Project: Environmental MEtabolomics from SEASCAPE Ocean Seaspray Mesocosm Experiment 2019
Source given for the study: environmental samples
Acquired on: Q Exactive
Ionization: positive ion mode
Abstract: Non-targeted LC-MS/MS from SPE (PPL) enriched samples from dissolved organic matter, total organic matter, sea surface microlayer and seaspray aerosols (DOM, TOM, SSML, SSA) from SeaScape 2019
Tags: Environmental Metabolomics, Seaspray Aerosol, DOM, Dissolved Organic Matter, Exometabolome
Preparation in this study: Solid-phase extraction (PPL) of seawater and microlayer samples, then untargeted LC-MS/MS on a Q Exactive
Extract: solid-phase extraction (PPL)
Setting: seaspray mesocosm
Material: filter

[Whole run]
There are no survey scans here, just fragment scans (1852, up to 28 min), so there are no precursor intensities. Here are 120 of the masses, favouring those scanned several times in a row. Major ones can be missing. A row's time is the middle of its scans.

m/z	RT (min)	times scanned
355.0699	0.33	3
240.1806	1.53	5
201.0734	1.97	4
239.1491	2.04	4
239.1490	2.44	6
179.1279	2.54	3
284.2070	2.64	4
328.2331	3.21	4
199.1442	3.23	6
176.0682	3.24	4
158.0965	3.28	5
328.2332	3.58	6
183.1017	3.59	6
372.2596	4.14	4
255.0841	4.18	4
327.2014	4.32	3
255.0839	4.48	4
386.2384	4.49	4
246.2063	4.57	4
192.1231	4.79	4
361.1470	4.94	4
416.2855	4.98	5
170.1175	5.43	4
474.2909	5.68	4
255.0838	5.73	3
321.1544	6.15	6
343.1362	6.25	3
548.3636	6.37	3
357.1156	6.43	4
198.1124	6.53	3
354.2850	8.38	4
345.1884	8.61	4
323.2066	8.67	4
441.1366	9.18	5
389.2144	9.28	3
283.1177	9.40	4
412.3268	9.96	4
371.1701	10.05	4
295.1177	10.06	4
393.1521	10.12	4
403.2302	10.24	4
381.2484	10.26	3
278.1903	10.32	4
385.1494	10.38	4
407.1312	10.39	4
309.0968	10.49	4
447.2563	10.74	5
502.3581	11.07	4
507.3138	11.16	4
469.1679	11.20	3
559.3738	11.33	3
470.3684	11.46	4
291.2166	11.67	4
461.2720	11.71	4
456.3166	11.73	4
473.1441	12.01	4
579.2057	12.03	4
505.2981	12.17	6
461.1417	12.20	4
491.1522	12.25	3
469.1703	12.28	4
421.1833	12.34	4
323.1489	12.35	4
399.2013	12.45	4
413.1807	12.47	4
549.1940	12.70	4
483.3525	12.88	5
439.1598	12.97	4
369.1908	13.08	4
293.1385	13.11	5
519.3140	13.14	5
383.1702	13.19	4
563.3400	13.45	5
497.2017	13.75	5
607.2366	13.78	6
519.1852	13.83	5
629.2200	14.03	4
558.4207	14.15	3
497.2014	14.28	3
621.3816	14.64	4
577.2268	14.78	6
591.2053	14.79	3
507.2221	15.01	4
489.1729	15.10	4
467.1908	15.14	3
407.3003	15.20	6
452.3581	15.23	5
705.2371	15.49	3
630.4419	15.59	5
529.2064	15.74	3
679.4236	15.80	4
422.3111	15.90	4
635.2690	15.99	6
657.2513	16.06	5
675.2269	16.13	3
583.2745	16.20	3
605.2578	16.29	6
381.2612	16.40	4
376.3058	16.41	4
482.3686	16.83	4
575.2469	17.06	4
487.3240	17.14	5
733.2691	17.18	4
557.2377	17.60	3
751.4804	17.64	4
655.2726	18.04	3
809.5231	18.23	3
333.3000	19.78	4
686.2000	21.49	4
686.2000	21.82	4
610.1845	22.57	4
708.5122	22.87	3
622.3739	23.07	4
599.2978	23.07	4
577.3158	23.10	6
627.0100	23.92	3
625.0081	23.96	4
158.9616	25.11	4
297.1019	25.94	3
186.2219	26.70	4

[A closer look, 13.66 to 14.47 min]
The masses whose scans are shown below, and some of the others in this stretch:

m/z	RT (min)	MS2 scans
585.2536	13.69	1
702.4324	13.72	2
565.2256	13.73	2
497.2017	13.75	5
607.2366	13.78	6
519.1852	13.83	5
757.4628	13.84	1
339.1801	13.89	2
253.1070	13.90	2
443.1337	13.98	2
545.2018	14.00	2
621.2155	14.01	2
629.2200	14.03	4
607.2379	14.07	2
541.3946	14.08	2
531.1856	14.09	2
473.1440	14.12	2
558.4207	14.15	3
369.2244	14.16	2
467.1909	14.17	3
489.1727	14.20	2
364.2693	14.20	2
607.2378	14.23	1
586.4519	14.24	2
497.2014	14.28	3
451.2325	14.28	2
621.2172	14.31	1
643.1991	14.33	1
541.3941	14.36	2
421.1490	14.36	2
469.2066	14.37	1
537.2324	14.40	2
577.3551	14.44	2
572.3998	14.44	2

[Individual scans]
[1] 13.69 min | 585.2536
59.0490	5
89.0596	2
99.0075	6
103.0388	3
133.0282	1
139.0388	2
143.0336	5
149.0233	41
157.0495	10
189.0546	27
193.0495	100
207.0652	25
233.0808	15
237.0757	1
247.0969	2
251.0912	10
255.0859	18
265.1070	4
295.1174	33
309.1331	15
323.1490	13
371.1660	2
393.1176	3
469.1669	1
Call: Likely formula C28H40O13 ([M+H]+, ion C28H41O13+). This ion alone may not settle the call. Estimated probability 0.75.
Peak formulas, by exact mass:
59.0490 C3H7O+
99.0075 C4H3O3+
143.0336 C6H7O4+
149.0233 C8H5O3+
157.0495 C7H9O4+
189.0546 C11H9O3+
193.0495 C10H9O4+
207.0652 C11H11O4+
233.0808 C13H13O4+
251.0912 C13H15O5+
255.0859 C12H15O6+
265.1070 C14H17O5+
295.1174 C15H19O6+
309.1331 C16H21O6+
323.1490 C17H23O6+

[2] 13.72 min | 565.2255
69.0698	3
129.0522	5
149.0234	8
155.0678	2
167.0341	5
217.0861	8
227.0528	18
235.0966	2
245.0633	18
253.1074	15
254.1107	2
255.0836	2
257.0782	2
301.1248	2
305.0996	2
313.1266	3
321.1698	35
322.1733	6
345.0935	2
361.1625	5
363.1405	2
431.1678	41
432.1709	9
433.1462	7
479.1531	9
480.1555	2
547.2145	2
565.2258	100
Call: Likely formula C26H38O12 ([M+Na]+, ion C26H38NaO12+). Estimated probability 0.88.
Peak formulas, by exact mass:
69.0698 C5H9+
129.0522 C4H10NaO3+
149.0234 C8H5O3+
155.0678 C6H12NaO3+
167.0341 C8H7O4+
217.0861 C13H13O3+
227.0528 C8H12NaO6+
245.0633 C8H14NaO7+
253.1074 C13H17O5+
305.0996 C14H18NaO6+
313.1266 C13H22NaO7+
321.1698 C18H25O5+
345.0935 C16H18NaO7+
361.1625 C18H26NaO6+
363.1405 C17H24NaO7+
431.1678 C21H28NaO8+
433.1462 C20H26NaO9+
565.2258 C26H38NaO12+ precursor

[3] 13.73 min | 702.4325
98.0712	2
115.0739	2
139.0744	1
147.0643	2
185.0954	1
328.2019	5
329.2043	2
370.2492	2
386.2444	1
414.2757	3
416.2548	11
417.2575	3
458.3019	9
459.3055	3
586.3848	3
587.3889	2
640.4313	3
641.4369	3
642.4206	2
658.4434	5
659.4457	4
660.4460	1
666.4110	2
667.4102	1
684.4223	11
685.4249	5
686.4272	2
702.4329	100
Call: Likely formula C38H59N3O9 ([M+H]+, ion C38H60N3O9+). Estimated probability 0.79.
Peak formulas, by exact mass:
98.0712 C4H8N3+
139.0744 C8H11O2+
147.0643 C6H11O4+
185.0954 C13H13O+
328.2019 C19H26N3O2+
370.2492 C22H32N3O2+
386.2444 C22H32N3O3+
414.2757 C24H36N3O3+
416.2548 C23H34N3O4+
458.3019 C26H40N3O4+
586.3848 C33H52N3O6+
587.3889 C30H55N2O9+
640.4313 C37H58N3O6+ (CH2O3 lost)
658.4434 C37H60N3O7+ (CO2 lost)
666.4110 C38H56N3O7+ (2 H2O lost)
684.4223 C38H58N3O8+ (H2O lost)
702.4329 C38H60N3O9+ precursor

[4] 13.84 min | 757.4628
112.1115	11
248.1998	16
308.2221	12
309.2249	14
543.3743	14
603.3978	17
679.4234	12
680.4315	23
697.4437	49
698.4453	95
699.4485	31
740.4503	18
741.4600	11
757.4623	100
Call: Ion formula probably C42H65N2O10+. This scan alone may not settle the call.

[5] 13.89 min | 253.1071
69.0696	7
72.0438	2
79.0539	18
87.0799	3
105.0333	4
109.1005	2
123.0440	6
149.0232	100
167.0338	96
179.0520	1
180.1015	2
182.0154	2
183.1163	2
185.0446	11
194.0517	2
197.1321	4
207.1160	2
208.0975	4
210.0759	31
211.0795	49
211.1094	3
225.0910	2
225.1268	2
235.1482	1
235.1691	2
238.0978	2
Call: Likely formula C13H16O5 ([M+H]+, ion C13H17O5+). Estimated probability 0.99.
Peak formulas, by exact mass:
69.0696 C5H9+
79.0539 C6H7+
105.0333 C7H5O+
123.0440 C7H7O2+
149.0232 C8H5O3+
167.0338 C8H7O4+ (C5H10O lost)
185.0446 C8H9O5+ (C5H8 lost)
Candidates for C13H16O5 [M+H]+, with the chance of each:
4-(5-hydroxypentoxycarbonyl)benzoic acid, O=C(O)c1ccc(C(=O)OCCCCCO)cc1, p=0.19
something else, p=0.81

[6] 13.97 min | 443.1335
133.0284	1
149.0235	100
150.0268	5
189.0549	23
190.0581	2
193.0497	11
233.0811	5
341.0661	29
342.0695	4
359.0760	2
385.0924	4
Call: Ion formula probably C23H23O9+. Estimated probability 0.90.
Peak formulas, by exact mass:
149.0235 C8H5O3+
189.0549 C11H9O3+
193.0497 C10H9O4+
233.0811 C13H13O4+
341.0661 C18H13O7+

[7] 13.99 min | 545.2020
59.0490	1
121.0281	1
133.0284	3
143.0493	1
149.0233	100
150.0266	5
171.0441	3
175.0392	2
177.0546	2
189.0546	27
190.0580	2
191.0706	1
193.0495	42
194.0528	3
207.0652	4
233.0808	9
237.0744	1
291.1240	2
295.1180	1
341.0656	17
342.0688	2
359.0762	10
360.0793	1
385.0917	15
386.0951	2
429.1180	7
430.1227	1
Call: Ion formula C28H33O11+; adduct and structure open. Estimated probability 0.97.
Peak formulas, by exact mass:
149.0233 C8H5O3+
189.0546 C11H9O3+
193.0495 C10H9O4+
233.0808 C13H13O4+
341.0656 C18H13O7+
359.0762 C18H15O8+
385.0917 C20H17O8+
429.1180 C22H21O9+

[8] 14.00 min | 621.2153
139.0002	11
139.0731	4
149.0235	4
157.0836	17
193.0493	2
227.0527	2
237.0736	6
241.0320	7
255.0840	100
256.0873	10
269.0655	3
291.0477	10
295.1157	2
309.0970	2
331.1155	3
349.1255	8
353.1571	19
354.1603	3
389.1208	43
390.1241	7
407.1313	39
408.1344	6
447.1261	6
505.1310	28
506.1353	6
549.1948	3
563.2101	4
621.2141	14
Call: Likely formula C28H38O14 ([M+Na]+, ion C28H38NaO14+). Estimated probability 0.93.
Peak formulas, by exact mass:
139.0002 C4H4NaO4+
157.0836 C6H14NaO3+
237.0736 C10H14NaO5+
241.0320 C8H10NaO7+
255.0840 C10H16NaO6+
291.0477 C12H12NaO7+
349.1255 C16H22NaO7+
353.1571 C16H26NaO7+
389.1208 C18H22NaO8+
407.1313 C18H24NaO9+
447.1261 C20H24NaO10+
505.1310 C22H26NaO12+
621.2141 C28H38NaO14+ precursor

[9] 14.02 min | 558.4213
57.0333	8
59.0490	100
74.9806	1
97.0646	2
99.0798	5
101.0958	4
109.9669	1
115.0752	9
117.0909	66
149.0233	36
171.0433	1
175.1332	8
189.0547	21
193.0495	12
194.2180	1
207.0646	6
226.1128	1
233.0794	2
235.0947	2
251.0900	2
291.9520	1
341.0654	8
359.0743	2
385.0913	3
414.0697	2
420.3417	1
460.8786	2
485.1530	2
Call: Likely PPG (9), CC(O)COC(C)COC(C)COC(C)COC(C)COC(C)COC(C)COC(C)COC(C)CO (C27H56O10, [M+NH4]+). Estimated probability 0.86.
Peak formulas, by exact mass:
57.0333 C3H5O+
59.0490 C3H7O+
99.0798 C6H11O+
115.0752 C6H11O2+
117.0909 C6H13O2+
149.0233 C8H5O3+
175.1332 C9H19O3+
189.0547 C11H9O3+
193.0495 C10H9O4+
207.0646 C11H11O4+
Candidates for C27H56O10 [M+NH4]+, with the chance of each:
PPG (9), CC(O)COC(C)COC(C)COC(C)COC(C)COC(C)COC(C)COC(C)COC(C)CO, p=0.86
something else, p=0.14

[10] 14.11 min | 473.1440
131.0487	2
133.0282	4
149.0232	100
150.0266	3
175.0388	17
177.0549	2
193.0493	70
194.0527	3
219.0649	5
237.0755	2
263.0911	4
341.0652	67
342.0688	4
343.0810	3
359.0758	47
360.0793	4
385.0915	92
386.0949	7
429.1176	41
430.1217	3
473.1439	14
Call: [M+H]+ of C24H24O10; a weak lead is O=C1OCCOCCOC(=O)c2cccc(c2)C(=O)OCCOCCOC(=O)c2cccc1c2 or something close to it. Estimated probability 0.52. Class: Carboxylic acids and derivatives.
Peak formulas, by exact mass:
133.0282 C8H5O2+
149.0232 C8H5O3+
175.0388 C10H7O3+
193.0493 C10H9O4+
219.0649 C12H11O4+
263.0911 C14H15O5+
341.0652 C18H13O7+
359.0758 C18H15O8+
385.0915 C20H17O8+ (C4H8O2 lost)
429.1176 C22H21O9+ (C2H4O lost)
473.1439 C24H25O10+ precursor

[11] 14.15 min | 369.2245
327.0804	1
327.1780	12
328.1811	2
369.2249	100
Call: Likely formula C18H34O6 ([M+Na]+, ion C18H34NaO6+). Estimated probability 0.79.
Peak formulas, by exact mass:
327.1780 C15H28NaO6+ (C3H6 lost)
369.2249 C18H34NaO6+ precursor

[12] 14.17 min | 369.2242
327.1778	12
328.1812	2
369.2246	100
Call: Likely formula C18H34O6 ([M+Na]+, ion C18H34NaO6+). Estimated probability 0.79.
Peak formulas, by exact mass:
327.1778 C15H28NaO6+ (C3H6 lost)
369.2246 C18H34NaO6+ precursor

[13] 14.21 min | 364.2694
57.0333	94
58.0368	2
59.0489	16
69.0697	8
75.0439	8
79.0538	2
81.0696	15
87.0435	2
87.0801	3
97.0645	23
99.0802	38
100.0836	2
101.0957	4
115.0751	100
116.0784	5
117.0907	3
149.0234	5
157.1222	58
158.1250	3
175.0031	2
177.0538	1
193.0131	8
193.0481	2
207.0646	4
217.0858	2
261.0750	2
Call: Elutes with scan 11, and the two masses fit one molecule, C18H34O6, as [M+Na]+ there and [M+NH4]+ here. The ion is then C18H38NO6+.
Peak formulas, by exact mass:
57.0333 C3H5O+
59.0489 C3H7O+
69.0697 C5H9+
75.0439 C3H7O2+
81.0696 C6H9+
97.0645 C6H9O+
99.0802 C6H11O+
115.0751 C6H11O2+
157.1222 C9H17O2+

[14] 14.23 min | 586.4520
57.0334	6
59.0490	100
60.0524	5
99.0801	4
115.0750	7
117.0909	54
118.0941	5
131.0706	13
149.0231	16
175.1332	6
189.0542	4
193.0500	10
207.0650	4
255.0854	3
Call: Likely formula C29H60O10 ([M+NH4]+, ion C29H64NO10+). Estimated probability 0.91. Class: Organooxygen compounds.
Peak formulas, by exact mass:
57.0334 C3H5O+
59.0490 C3H7O+
99.0801 C6H11O+
115.0750 C6H11O2+
117.0909 C6H13O2+
131.0706 C6H11O3+
149.0231 C8H5O3+
175.1332 C9H19O3+
189.0542 C11H9O3+
193.0500 C10H9O4+
Candidates for C29H60O10 [M+NH4]+, with the chance of each:
CCOC(C)COC(C)COC(C)COC(C)COC(C)COC(C)COC(C)COC(C)COC(C)CO, p=0.45
CCOCC(C)OCC(C)OCC(C)OCC(C)OCC(C)OCC(C)OCC(C)OCC(C)OCC(C)O, p=0.24
something else, p=0.31

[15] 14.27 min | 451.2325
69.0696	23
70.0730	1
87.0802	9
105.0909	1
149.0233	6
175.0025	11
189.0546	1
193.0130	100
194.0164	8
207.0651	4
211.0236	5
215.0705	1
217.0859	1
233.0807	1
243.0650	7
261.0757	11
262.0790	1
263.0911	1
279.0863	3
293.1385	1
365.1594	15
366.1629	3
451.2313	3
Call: Ion formula probably C24H35O8+. Estimated probability 0.58.
Peak formulas, by exact mass:
69.0696 C5H9+
87.0802 C5H11O+
149.0233 C8H5O3+
193.0130 C9H5O5+
207.0651 C11H11O4+
211.0236 C9H7O6+
243.0650 C14H11O4+
261.0757 C14H13O5+
365.1594 C19H25O7+ (C5H10O lost)
451.2313 C24H35O8+ precursor

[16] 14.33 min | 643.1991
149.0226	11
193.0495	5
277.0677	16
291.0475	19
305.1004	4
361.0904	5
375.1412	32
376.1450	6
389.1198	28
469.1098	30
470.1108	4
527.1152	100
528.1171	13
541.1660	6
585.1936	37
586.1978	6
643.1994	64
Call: Likely formula C30H36O14 ([M+Na]+, ion C30H36NaO14+). Estimated probability 0.91.
Peak formulas, by exact mass:
149.0226 C8H5O3+
193.0495 C10H9O4+
277.0677 C12H14NaO6+
291.0475 C12H12NaO7+
361.0904 C18H17O8+
375.1412 C18H24NaO7+
389.1198 C18H22NaO8+
469.1098 C22H22NaO10+
527.1152 C24H24NaO12+
541.1660 C26H30NaO11+
585.1936 C28H34NaO12+ (C2H2O2 lost)
643.1994 C30H36NaO14+ precursor

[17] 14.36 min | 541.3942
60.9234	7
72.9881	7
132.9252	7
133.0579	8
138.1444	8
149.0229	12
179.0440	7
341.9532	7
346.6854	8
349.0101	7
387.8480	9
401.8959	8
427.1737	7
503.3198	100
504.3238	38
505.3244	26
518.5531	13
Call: Ion formula C27H57O10+; adduct and structure open. This scan alone may not settle the call.

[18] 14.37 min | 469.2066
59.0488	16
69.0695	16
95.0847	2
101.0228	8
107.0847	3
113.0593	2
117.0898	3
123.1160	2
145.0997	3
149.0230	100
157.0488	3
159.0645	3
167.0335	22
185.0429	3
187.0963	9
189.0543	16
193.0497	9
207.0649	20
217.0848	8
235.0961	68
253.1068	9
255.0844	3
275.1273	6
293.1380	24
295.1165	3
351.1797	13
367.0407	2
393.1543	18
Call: Likely formula C23H32O10 ([M+H]+, ion C23H33O10+). Estimated probability 0.75.
Peak formulas, by exact mass:
59.0488 C3H7O+
69.0695 C5H9+
101.0228 C4H5O3+
149.0230 C8H5O3+
167.0335 C8H7O4+
187.0963 C9H15O4+
189.0543 C11H9O3+
193.0497 C10H9O4+
207.0649 C11H11O4+
217.0848 C13H13O3+
235.0961 C13H15O4+
253.1068 C13H17O5+
275.1273 C16H19O4+
293.1380 C16H21O5+
351.1797 C19H27O6+
393.1543 C20H25O8+ (C3H8O2 lost)

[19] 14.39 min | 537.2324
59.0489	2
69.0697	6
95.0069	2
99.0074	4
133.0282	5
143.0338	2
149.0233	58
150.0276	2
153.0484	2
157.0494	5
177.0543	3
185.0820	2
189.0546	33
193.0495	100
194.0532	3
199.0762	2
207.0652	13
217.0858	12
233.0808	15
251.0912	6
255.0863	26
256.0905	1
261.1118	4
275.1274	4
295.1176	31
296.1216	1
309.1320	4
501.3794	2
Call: Ion formula probably C27H37O11+. Estimated probability 0.84.
Peak formulas, by exact mass:
69.0697 C5H9+
99.0074 C4H3O3+
133.0282 C8H5O2+
149.0233 C8H5O3+
157.0494 C7H9O4+
189.0546 C11H9O3+
193.0495 C10H9O4+
207.0652 C11H11O4+
217.0858 C13H13O3+
233.0808 C13H13O4+
251.0912 C13H15O5+
255.0863 C12H15O6+
295.1176 C15H19O6+

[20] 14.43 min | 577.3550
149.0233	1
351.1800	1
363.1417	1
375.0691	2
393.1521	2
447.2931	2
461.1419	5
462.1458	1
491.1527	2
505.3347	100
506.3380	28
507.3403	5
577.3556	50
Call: Ion formula probably C27H54NaO11+. This scan alone may not settle the call. Estimated probability 0.76.
Peak formulas, by exact mass:
505.3347 C24H50NaO9+ (C3H4O2 lost)
577.3556 C27H54NaO11+ precursor
Candidates for C27H54O11 [M+Na]+, with the chance of each:
CC(O)COC(C)COC(C)COC(C)COC(C)COC(C)COC(C)COC(C)COCCC(=O)O, p=0.21
CCCCCCCCOCCOCCOCCOCCOCCOCCOCCOCCOCCC(=O)O, p=0.20
something else, p=0.59

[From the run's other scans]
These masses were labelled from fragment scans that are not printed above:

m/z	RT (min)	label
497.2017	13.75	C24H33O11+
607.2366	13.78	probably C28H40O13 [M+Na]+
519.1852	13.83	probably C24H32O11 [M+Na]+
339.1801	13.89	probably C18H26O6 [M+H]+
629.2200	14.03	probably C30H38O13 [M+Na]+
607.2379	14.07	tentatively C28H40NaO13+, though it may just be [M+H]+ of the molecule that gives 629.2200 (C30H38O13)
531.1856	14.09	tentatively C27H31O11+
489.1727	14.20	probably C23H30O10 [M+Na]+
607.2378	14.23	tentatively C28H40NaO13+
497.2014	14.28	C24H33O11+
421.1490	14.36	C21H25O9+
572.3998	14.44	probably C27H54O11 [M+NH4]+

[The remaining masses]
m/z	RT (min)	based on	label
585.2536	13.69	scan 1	probably C28H40O13 [M+H]+
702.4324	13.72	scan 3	probably C38H59N3O9 [M+H]+
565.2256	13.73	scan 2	probably C26H38O12 [M+Na]+
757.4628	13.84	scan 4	tentatively C42H65N2O10+
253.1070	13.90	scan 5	probably C13H16O5 [M+H]+
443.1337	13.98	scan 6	tentatively C23H23O9+
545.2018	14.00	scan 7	C28H33O11+
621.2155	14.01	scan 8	probably C28H38O14 [M+Na]+
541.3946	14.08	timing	probably [M+H]+ of the molecule that gives 558.4207 (likely PPG (9)), usually a lab contaminant
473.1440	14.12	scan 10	tentatively O=C1OCCOCCOC(=O)c2cccc(c2)C(=O)OCCOCCOC(=O)c2cccc1c2 or an isomer, C24H24O10 [M+H]+, usually a lab contaminant
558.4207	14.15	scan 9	likely PPG (9), C27H56O10 [M+NH4]+, usually a lab contaminant
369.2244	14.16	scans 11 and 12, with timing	probably [M+Na]+ of the molecule that gives 364.2693 (C18H34O6)
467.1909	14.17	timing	probably [M+H]+ of the molecule that gives 489.1727 (C23H30O10)
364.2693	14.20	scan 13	probably C18H34O6 [M+NH4]+
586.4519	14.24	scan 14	probably C29H60O10 [M+NH4]+
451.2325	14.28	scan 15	tentatively C24H35O8+
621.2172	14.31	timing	probably [M+H]+ of the molecule that gives 643.1991 (C30H36O14)
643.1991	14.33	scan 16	probably C30H36O14 [M+Na]+
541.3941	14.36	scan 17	probably C27H57O10+
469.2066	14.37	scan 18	probably C23H32O10 [M+H]+
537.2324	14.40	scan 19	tentatively C27H37O11+
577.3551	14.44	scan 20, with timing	probably [M+Na]+ of the molecule that gives 572.3998 (C27H54O11)

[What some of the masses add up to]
- At 14.15 min, 2 masses probably come from one molecule, likely PPG (9) (C27H56O10), usually a lab contaminant: 558.4207 [M+NH4]+ and 541.3946 [M+H]+.
- At 14.20 min, 2 masses probably come from one molecule, C23H30O10: 489.1727 [M+Na]+ and 467.1909 [M+H]+.
- At 14.20 min, 2 masses probably come from one molecule, C18H34O6: 364.2693 [M+NH4]+ and 369.2244 [M+Na]+.
- At 14.33 min, 2 masses probably come from one molecule, C30H36O14: 643.1991 [M+Na]+ and 621.2172 [M+H]+.
- At 14.44 min, 2 masses probably come from one molecule, C27H54O11: 572.3998 [M+NH4]+ and 577.3551 [M+Na]+.